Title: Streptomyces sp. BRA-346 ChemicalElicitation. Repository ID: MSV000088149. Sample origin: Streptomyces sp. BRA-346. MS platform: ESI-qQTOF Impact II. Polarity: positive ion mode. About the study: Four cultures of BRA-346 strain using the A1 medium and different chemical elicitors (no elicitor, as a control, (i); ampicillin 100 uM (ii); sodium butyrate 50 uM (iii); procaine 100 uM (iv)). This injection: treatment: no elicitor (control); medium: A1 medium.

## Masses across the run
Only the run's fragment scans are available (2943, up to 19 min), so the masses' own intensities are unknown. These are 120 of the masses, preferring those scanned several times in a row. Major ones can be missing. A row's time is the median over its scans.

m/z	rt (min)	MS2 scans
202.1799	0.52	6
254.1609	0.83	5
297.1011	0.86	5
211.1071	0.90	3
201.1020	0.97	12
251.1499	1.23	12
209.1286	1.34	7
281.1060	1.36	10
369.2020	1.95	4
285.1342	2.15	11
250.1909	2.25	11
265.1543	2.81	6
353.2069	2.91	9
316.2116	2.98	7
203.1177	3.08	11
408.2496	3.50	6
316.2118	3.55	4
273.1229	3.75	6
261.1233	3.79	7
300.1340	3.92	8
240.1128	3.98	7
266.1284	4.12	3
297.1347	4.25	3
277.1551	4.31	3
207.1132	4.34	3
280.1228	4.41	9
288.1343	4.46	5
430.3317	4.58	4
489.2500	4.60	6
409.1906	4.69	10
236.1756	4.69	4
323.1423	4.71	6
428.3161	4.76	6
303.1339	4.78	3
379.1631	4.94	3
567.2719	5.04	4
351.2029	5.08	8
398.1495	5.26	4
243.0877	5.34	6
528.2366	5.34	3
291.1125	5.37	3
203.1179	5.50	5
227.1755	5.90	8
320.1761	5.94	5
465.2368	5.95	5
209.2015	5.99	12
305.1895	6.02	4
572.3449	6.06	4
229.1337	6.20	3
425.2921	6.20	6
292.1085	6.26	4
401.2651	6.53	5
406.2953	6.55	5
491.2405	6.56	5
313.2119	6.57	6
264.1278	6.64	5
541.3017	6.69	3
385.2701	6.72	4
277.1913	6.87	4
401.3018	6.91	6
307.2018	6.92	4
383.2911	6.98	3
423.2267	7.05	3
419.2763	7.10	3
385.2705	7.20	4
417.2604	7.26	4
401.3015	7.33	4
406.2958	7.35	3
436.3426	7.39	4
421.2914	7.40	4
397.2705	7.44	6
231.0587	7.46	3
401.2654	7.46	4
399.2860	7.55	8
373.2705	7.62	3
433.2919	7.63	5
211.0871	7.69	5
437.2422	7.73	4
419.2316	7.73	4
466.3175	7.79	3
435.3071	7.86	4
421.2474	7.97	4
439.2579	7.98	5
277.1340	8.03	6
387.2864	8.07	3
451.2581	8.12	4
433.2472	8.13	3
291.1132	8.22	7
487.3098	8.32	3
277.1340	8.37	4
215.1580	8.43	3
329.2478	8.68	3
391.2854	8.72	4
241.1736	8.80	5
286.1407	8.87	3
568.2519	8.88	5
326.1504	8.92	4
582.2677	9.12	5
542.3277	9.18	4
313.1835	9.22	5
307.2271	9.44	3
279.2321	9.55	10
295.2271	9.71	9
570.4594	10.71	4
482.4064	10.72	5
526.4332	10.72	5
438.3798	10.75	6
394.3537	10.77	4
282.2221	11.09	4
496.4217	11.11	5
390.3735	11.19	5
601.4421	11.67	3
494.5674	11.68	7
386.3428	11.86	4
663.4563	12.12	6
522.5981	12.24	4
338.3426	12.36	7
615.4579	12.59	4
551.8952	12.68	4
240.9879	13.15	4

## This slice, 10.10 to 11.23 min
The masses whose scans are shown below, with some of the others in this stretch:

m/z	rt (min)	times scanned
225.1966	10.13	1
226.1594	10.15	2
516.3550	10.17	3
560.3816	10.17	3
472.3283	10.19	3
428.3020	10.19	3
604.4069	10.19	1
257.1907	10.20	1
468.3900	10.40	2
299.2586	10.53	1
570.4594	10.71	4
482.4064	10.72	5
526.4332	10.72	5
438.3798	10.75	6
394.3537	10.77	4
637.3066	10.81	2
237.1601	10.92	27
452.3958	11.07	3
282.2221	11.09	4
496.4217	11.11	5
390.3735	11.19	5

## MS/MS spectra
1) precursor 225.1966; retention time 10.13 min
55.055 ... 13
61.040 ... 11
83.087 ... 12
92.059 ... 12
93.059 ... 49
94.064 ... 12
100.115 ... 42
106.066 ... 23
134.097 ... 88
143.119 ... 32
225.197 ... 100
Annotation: Ion formula C13H25N2O+; adduct and structure open. This scan alone may not settle the call.

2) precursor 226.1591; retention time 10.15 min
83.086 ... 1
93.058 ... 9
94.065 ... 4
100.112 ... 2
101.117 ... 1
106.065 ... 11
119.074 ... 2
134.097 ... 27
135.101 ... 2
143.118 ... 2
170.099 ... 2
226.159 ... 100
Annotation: Ion formula C16H20N+; adduct and structure open. Likely class: Benzene and substituted derivatives.
Annotated peaks:
- 226.159 = C16H20N+ (precursor)
- 134.097 = C9H12N+
- 106.065 = C7H8N+
- 100.112 = C6H14N+
- 94.065 = C6H8N+
- 93.058 = C6H7N+•
- 83.086 = C6H11+

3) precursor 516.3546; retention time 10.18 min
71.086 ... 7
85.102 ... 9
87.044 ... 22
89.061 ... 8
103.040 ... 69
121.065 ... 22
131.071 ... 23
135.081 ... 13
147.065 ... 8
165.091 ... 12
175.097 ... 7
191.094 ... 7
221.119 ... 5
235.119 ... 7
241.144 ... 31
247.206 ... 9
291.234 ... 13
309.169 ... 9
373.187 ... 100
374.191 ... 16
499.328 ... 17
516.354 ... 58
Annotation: Tentatively CCCCCCCCCc1ccc(OCCOCCOCCOCCOCCOCC(=O)O)cc1 or a related isomer (C27H46O8, [M+NH4]+).
Chance of each structure for C27H46O8 [M+NH4]+:
- 0.42 CCCCCCCCCc1ccc(OCCOCCOCCOCCOCCOCC(=O)O)cc1
- 0.08 CCC(C)CCC(CC)c1ccc(OCCOCCOCCOCCOCCOCC(=O)O)cc1
- 0.50 other
Annotated peaks:
- 516.354 = C27H50NO8+ (precursor)
- 499.328 = C27H47O8+
- 373.187 = C18H29O8+
- 291.234 = C19H31O2+
- 247.206 = C17H27O+
- 241.144 = C13H21O4+
- 235.119 = C10H19O6+
- 221.119 = C13H17O3+
- 175.097 = C8H15O4+
- 165.091 = C10H13O2+
- 147.065 = C6H11O4+
- 135.081 = C9H11O+
- 131.071 = C6H11O3+
- 121.065 = C8H9O+
- 103.040 = C4H7O3+
- 87.044 = C4H7O2+
- 85.102 = C6H13+
- 71.086 = C5H11+

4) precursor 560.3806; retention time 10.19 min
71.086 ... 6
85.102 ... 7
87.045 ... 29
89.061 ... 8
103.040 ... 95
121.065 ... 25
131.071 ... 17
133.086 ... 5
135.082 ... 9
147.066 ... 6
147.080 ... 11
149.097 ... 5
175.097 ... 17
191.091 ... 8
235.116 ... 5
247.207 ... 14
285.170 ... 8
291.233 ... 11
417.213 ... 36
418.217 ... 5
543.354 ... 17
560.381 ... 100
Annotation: Tentatively CCCCCCCCCc1ccc(OCCOCCOCCOCCOCCOCCOCC(=O)O)cc1 or a related isomer (C29H50O9, [M+NH4]+).
Chance of each structure for C29H50O9 [M+NH4]+:
- 0.36 CCCCCCCCCc1ccc(OCCOCCOCCOCCOCCOCCOCC(=O)O)cc1
- 0.08 CCC(C)CCC(CC)c1ccc(OCCOCCOCCOCCOCCOCCOCC(=O)O)cc1
- 0.56 other
Annotated peaks:
- 560.381 = C29H54NO9+ (precursor)
- 543.354 = C29H51O9+
- 417.213 = C20H33O9+
- 291.233 = C19H31O2+
- 285.170 = C15H25O5+
- 247.207 = C17H27O+
- 191.091 = C8H15O5+
- 175.097 = C8H15O4+
- 149.097 = C10H13O+
- 147.080 = C10H11O+
- 147.066 = C6H11O4+
- 135.082 = C9H11O+
- 133.086 = C6H13O3+
- 131.071 = C6H11O3+
- 121.065 = C8H9O+
- 103.040 = C4H7O3+
- 89.061 = C4H9O2+
- 87.045 = C4H7O2+
- 85.102 = C6H13+
- 71.086 = C5H11+

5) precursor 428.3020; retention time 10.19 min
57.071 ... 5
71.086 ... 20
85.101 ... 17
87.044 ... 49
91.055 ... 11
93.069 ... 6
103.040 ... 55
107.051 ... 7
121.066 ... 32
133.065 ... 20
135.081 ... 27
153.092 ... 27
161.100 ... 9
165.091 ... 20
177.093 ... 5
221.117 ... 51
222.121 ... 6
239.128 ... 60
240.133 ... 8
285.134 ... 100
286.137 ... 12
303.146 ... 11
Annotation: Tentatively 2-[2-[2-[2-(4-nonylphenoxy)ethoxy]ethoxy]ethoxy]acetic acid, CCCCCCCCCc1ccc(OCCOCCOCCOCC(=O)O)cc1 or a related isomer (C23H38O6, [M+NH4]+).
Chance of each structure for C23H38O6 [M+NH4]+:
- 0.12 2-[2-[2-[2-(4-nonylphenoxy)ethoxy]ethoxy]ethoxy]acetic acid, CCCCCCCCCc1ccc(OCCOCCOCCOCC(=O)O)cc1
- 0.04 CCC(C)CCC(CC)c1ccc(OCCOCCOCCOCC(=O)O)cc1
- 0.84 other
Annotated peaks:
- 285.134 = C14H21O6+
- 239.128 = C13H19O4+
- 221.117 = C13H17O3+
- 165.091 = C10H13O2+
- 153.092 = C9H13O2+
- 135.081 = C9H11O+
- 133.065 = C9H9O+
- 121.066 = C8H9O+
- 103.040 = C4H7O3+
- 91.055 = C7H7+
- 87.044 = C4H7O2+
- 85.101 = C6H13+
- 71.086 = C5H11+
- 57.071 = C4H9+

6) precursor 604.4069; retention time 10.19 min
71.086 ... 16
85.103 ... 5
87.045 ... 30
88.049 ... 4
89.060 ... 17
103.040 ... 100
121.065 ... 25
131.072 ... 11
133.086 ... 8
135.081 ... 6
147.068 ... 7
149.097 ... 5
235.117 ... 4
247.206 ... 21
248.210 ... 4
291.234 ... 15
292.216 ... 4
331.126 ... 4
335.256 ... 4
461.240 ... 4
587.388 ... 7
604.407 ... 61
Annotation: Tentatively CCCCCCCCCc1ccc(OCCOCCOCCOCCOCCOCCOCCOCC(=O)O)cc1 or a related isomer (C31H54O10, [M+NH4]+).
Chance of each structure for C31H54O10 [M+NH4]+:
- 0.39 CCCCCCCCCc1ccc(OCCOCCOCCOCCOCCOCCOCCOCC(=O)O)cc1
- 0.05 CCC(C)CCC(CC)c1ccc(OCCOCCOCCOCCOCCOCCOCCOCC(=O)O)cc1
- 0.03 CCCCCCC(C)(C)c1ccc(OCCOCCOCCOCCOCCOCCOCCOCC(=O)O)cc1 (in silico)
- 0.53 other
Annotated peaks:
- 604.407 = C31H58NO10+ (precursor)
- 461.240 = C22H37O10+
- 291.234 = C19H31O2+
- 247.206 = C17H27O+
- 235.117 = C10H19O6+
- 149.097 = C10H13O+
- 135.081 = C9H11O+
- 133.086 = C6H13O3+
- 131.072 = C6H11O3+
- 121.065 = C8H9O+
- 103.040 = C4H7O3+
- 89.060 = C4H9O2+
- 87.045 = C4H7O2+
- 85.103 = C6H13+
- 71.086 = C5H11+

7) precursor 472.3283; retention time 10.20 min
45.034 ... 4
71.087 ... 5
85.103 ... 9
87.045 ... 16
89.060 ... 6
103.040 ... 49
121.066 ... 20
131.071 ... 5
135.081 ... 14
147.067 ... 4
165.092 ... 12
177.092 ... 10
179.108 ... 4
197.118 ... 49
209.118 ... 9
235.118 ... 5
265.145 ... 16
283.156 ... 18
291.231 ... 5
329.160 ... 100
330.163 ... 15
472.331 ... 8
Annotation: Tentatively CCCCCCCCCc1ccc(OCCOCCOCCOCCOCC(=O)O)cc1 or a related isomer (C25H42O7, [M+NH4]+).
Chance of each structure for C25H42O7 [M+NH4]+:
- 0.21 CCCCCCCCCc1ccc(OCCOCCOCCOCCOCC(=O)O)cc1
- 0.09 CCC(C)CCC(CC)c1ccc(OCCOCCOCCOCCOCC(=O)O)cc1
- 0.05 CCCCCCC(C)(C)c1ccc(OCCOCCOCCOCCOCC(=O)O)cc1 (in silico)
- 0.65 other
Annotated peaks:
- 472.331 = C25H46NO7+ (precursor)
- 329.160 = C16H25O7+
- 291.231 = C19H31O2+
- 283.156 = C15H23O5+
- 235.118 = C10H19O6+
- 209.118 = C12H17O3+
- 197.118 = C11H17O3+
- 179.108 = C11H15O2+
- 177.092 = C11H13O2+
- 165.092 = C10H13O2+
- 135.081 = C9H11O+
- 131.071 = C6H11O3+
- 121.066 = C8H9O+
- 103.040 = C4H7O3+
- 87.045 = C4H7O2+
- 85.103 = C6H13+
- 71.087 = C5H11+

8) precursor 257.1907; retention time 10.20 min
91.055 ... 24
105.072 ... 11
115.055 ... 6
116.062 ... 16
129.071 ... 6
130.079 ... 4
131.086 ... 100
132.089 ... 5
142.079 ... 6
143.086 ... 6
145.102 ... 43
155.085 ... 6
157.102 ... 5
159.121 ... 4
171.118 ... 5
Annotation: Likely formula C18H24O ([M+H]+, ion C18H25O+).
Chance of each structure for C18H24O [M+H]+:
- 0.16 Cc1ccc2c(c1)C1(C)CCCC(C)(C=O)C1CC2
- 0.07 Cc1ccc2c(c1)CCC1C(C)(C=O)CCCC21C (in silico)
- 0.06 CC1CCc2c(cc3c(c2CC=O)CCC(C)C3)C1
- 0.03 Cc1ccc2c(c1)CCC1C(C)(C)C(=O)CCC21C (in silico)
- 0.68 other
Annotated peaks:
- 171.118 = C13H15+
- 157.102 = C12H13+
- 155.085 = C12H11+
- 145.102 = C11H13+
- 143.086 = C11H11+
- 131.086 = C10H11+
- 129.071 = C10H9+
- 116.062 = C9H8+•
- 115.055 = C9H7+
- 91.055 = C7H7+

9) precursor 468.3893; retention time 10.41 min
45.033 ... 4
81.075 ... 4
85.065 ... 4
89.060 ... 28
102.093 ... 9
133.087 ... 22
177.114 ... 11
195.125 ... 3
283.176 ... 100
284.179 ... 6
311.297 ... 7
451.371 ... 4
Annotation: Likely formula C24H50O7 ([M+NH4]+, ion C24H54NO7+). This scan alone may not settle the call.
Chance of each structure for C24H50O7 [M+NH4]+:
- 0.41 Hexaethylene glycol monododecyl ether, CCCCCCCCCCCCOCCOCCOCCOCCOCCOCCO
- 0.04 CCCCCCCCCCC(C)OCCOCCOCCOCCOCCOCCO (in silico)
- 0.03 CCCCCCCC(CCCC)OCCOCCOCCOCCOCCOCCO
- 0.52 other
Annotated peaks:
- 283.176 = C12H27O7+
- 85.065 = C5H9O+
- 45.033 = C2H5O+

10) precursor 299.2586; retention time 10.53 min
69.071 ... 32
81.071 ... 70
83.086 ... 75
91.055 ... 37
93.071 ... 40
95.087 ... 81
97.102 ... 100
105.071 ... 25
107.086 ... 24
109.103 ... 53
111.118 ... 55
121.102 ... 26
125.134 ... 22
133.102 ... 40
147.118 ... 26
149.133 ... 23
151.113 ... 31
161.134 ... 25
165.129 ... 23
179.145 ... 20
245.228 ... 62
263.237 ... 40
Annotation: Likely formula C18H34O3 ([M+H]+, ion C18H35O3+).
Chance of each structure for C18H34O3 [M+H]+:
- 0.30 FA 18:1+1O, CCCCCCCCC1OC1CCCCCCCC(=O)O
- 0.05 10-Oxooctadecanoic acid, CCCCCCCCC(=O)CCCCCCCCC(=O)O
- 0.04 12-Oxooctadecanoic acid, CCCCCCC(=O)CCCCCCCCCCC(=O)O
- 0.61 other
Annotated peaks:
- 263.237 = C18H31O+
- 245.228 = C18H29+
- 161.134 = C12H17+
- 151.113 = C10H15O+
- 149.133 = C11H17+
- 147.118 = C11H15+
- 133.102 = C10H13+
- 125.134 = C9H17+
- 121.102 = C9H13+
- 107.086 = C8H11+
- 97.102 = C7H13+
- 95.087 = C7H11+
- 93.071 = C7H9+
- 91.055 = C7H7+
- 83.086 = C6H11+
- 81.071 = C6H9+
- 69.071 = C5H9+

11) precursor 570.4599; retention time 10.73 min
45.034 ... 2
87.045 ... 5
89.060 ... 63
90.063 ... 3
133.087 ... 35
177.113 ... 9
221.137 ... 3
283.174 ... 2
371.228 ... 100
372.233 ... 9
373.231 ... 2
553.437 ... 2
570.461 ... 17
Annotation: Likely formula C29H60O9 ([M+NH4]+, ion C29H64NO9+). Likely class: Organooxygen compounds.
Chance of each structure for C29H60O9 [M+NH4]+:
- 0.26 CCCCCCCCCCCC(C)OCCOCCOCCOCCOCCOCCOCCOCCO
- 0.14 CCCCCCCCCCCCCOCCOCCOCCOCCOCCOCCOCCOCCO
- 0.04 CCCCCCCCCCC(CC)OCCOCCOCCOCCOCCOCCOCCOCCO (in silico)
- 0.03 CCCCCCC(CCCCCC)OCCOCCOCCOCCOCCOCCOCCOCCO (in silico)
- 0.53 other
Annotated peaks:
- 570.461 = C29H64NO9+ (precursor)
- 371.228 = C16H35O9+
- 177.113 = C8H17O4+
- 133.087 = C6H13O3+
- 89.060 = C4H9O2+
- 87.045 = C4H7O2+

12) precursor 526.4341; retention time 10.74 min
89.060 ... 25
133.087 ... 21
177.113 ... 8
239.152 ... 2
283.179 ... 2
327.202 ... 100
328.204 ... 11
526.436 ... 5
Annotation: Likely formula C27H56O8 ([M+NH4]+, ion C27H60NO8+). Likely class: Organooxygen compounds.
Annotated peaks:
- 526.436 = C27H60NO8+ (precursor)
- 327.202 = C14H31O8+

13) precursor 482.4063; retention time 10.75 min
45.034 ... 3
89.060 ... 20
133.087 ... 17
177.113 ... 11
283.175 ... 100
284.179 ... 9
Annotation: Likely formula C25H52O7 ([M+NH4]+, ion C25H56NO7+).
Chance of each structure for C25H52O7 [M+NH4]+:
- 0.24 CCCCCCCCCCCCCOCCOCCOCCOCCOCCOCCO
- 0.08 CCCCCCCCCCCC(C)OCCOCCOCCOCCOCCOCCO (in silico)
- 0.68 other
Annotated peaks:
- 283.175 = C12H27O7+

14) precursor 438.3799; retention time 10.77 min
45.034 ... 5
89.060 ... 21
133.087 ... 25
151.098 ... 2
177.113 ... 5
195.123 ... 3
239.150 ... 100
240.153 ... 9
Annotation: Likely formula C23H48O6 ([M+NH4]+, ion C23H52NO6+). Likely class: Organooxygen compounds.
Chance of each structure for C23H48O6 [M+NH4]+:
- 0.13 2-[2-[2-[2-(2-tridecoxyethoxy)ethoxy]ethoxy]ethoxy]ethanol, CCCCCCCCCCCCCOCCOCCOCCOCCOCCO
- 0.08 CCCCCCCCCCCC(C)OCCOCCOCCOCCOCCO (in silico)
- 0.03 CCCCCCCC(CCCCC)OCCOCCOCCOCCOCCO
- 0.76 other
Annotated peaks:
- 239.150 = C10H23O6+
- 45.034 = C2H5O+

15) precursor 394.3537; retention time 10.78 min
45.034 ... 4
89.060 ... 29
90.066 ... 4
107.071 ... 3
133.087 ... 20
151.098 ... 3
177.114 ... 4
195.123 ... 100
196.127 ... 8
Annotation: Likely formula C21H44O5 ([M+NH4]+, ion C21H48NO5+).
Chance of each structure for C21H44O5 [M+NH4]+:
- 0.13 2-[2-[2-(2-tridecoxyethoxy)ethoxy]ethoxy]ethanol, CCCCCCCCCCCCCOCCOCCOCCOCCO
- 0.06 2-[2-[2-(2-tridecan-7-yloxyethoxy)ethoxy]ethoxy]ethanol, CCCCCCC(CCCCCC)OCCOCCOCCOCCO
- 0.04 CCCCCCCCCCCC(C)OCCOCCOCCOCCO (in silico)
- 0.77 other
Annotated peaks:
- 195.123 = C8H19O5+
- 45.034 = C2H5O+

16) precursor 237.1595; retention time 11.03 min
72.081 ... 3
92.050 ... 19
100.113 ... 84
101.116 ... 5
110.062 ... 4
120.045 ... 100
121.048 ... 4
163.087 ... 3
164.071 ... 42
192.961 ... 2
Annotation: [M+H]+ of Procaine (C13H20N2O2); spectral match. CCN(CC)CCOC(=O)c1ccc(N)cc1 Regioisomers cannot be ruled out by MS2.
Annotated peaks:
- 164.071 = C9H10NO2+
- 120.045 = C7H6NO+
- 100.113 = C6H14N+
- 92.050 = C6H6N+
- 72.081 = C4H10N+

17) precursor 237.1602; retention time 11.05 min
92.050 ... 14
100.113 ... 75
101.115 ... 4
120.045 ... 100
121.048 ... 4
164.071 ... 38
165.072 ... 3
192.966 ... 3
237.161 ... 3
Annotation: Neutral formula C13H20N2O2 ([M+H]+); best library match Procaine, SMILES CCN(CC)CCOC(=O)c1ccc(N)cc1.
Annotated peaks:
- 237.161 = C13H21N2O2+ (precursor)
- 164.071 = C9H10NO2+
- 120.045 = C7H6NO+
- 100.113 = C6H14N+
- 92.050 = C6H6N+

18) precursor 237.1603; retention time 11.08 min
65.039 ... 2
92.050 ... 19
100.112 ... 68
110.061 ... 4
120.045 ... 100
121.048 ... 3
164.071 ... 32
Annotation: Level 2: Procaine | C13H20N2O2 | [M+H]+ | C(=O)(OCCN(CC)CC)c1ccc(N)cc1.
Annotated peaks:
- 164.071 = C9H10NO2+
- 120.045 = C7H6NO+
- 100.112 = C6H14N+
- 92.050 = C6H6N+

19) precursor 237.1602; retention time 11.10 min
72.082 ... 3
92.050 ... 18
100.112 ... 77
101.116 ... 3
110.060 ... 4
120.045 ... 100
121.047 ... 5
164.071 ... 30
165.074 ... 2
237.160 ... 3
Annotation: C13H20N2O2, seen as [M+H]+. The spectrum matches Procaine, CCN(CC)CCOC(=O)c1ccc(N)cc1 (MSI level 2). A positional isomer or stereoisomer could give the same spectrum.
Annotated peaks:
- 237.160 = C13H21N2O2+ (precursor)
- 164.071 = C9H10NO2+
- 120.045 = C7H6NO+
- 100.112 = C6H14N+
- 92.050 = C6H6N+
- 72.082 = C4H10N+

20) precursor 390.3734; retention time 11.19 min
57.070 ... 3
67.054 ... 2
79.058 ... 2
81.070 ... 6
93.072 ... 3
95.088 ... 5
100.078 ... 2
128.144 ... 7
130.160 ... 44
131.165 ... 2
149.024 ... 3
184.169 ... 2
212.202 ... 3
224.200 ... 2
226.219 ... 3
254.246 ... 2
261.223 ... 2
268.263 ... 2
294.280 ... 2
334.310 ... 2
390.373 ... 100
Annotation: Likely formula C26H47NO ([M+H]+, ion C26H48NO+). Likely class: Fatty Acyls.
Chance of each structure for C26H47NO [M+H]+:
- 0.44 N-octyloctadeca-9,12,15-trienamide, CCC=CCC=CCC=CCCCCCCCC(=O)NCCCCCCCC
- 0.03 CCC=CCC=CCC=CCCCCCCCC(=O)N(CCCC)CCCC (in silico)
- 0.53 other
Annotated peaks:
- 390.373 = C26H48NO+ (precursor)
- 294.280 = C19H36NO+
- 226.219 = C14H28NO+
- 212.202 = C13H26NO+
- 130.160 = C8H20N+
- 128.144 = C8H18N+
- 81.070 = C6H9+
- 67.054 = C5H7+
- 57.070 = C4H9+

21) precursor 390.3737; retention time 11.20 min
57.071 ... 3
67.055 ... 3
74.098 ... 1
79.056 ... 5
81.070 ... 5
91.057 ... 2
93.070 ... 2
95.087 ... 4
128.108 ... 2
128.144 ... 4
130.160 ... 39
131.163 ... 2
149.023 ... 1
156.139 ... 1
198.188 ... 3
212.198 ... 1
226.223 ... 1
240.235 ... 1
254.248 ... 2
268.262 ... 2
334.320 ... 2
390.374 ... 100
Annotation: Likely formula C26H47NO ([M+H]+, ion C26H48NO+).
Chance of each structure for C26H47NO [M+H]+:
- 0.47 N-octyloctadeca-9,12,15-trienamide, CCC=CCC=CCC=CCCCCCCCC(=O)NCCCCCCCC
- 0.53 other
Annotated peaks:
- 390.374 = C26H48NO+ (precursor)
- 254.248 = C16H32NO+
- 130.160 = C8H20N+
- 128.144 = C8H18N+
- 128.108 = C7H14NO+
- 95.087 = C7H11+
- 93.070 = C7H9+
- 81.070 = C6H9+
- 67.055 = C5H7+
- 57.071 = C4H9+

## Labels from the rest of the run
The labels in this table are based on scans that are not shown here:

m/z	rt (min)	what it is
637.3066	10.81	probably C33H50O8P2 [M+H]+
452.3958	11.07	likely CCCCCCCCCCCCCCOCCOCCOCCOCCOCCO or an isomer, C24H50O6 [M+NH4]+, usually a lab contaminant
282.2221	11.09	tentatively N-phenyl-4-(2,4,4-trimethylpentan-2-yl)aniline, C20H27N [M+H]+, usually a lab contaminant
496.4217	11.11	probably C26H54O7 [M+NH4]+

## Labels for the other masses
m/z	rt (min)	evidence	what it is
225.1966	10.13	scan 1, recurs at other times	probably C13H25N2O+ (perhaps background, or a peak's tail)
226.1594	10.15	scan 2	C16H20N+
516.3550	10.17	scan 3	tentatively CCCCCCCCCc1ccc(OCCOCCOCCOCCOCCOCC(=O)O)cc1 or an isomer, C27H46O8 [M+NH4]+, usually a lab contaminant
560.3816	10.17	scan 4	tentatively CCCCCCCCCc1ccc(OCCOCCOCCOCCOCCOCCOCC(=O)O)cc1 or an isomer, C29H50O9 [M+NH4]+, usually a lab contaminant
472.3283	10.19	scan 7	tentatively CCCCCCCCCc1ccc(OCCOCCOCCOCCOCC(=O)O)cc1 or an isomer, C25H42O7 [M+NH4]+, usually a lab contaminant
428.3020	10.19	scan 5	tentatively 2-[2-[2-[2-(4-nonylphenoxy)ethoxy]ethoxy]ethoxy]acetic acid or an isomer, C23H38O6 [M+NH4]+, usually a lab contaminant
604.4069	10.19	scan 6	tentatively CCCCCCCCCc1ccc(OCCOCCOCCOCCOCCOCCOCCOCC(=O)O)cc1 or an isomer, C31H54O10 [M+NH4]+, usually a lab contaminant
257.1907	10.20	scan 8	probably C18H24O [M+H]+
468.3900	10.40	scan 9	probably C24H50O7 [M+NH4]+
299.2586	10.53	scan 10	probably C18H34O3 [M+H]+
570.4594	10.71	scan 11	probably C29H60O9 [M+NH4]+, in a PEG-type series, so probably a contaminant
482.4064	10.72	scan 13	probably C25H52O7 [M+NH4]+, in a PEG-type series, so probably a contaminant
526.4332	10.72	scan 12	probably C27H56O8 [M+NH4]+, in a PEG-type series, so probably a contaminant
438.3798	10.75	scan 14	probably C23H48O6 [M+NH4]+, in a PEG-type series, so probably a contaminant
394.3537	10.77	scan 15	probably C21H44O5 [M+NH4]+, in a PEG-type series, so probably a contaminant
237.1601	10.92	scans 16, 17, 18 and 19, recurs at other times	putatively Procaine, C13H20N2O2 [M+H]+ (perhaps background, or a peak's tail)
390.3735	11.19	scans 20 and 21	probably C26H47NO [M+H]+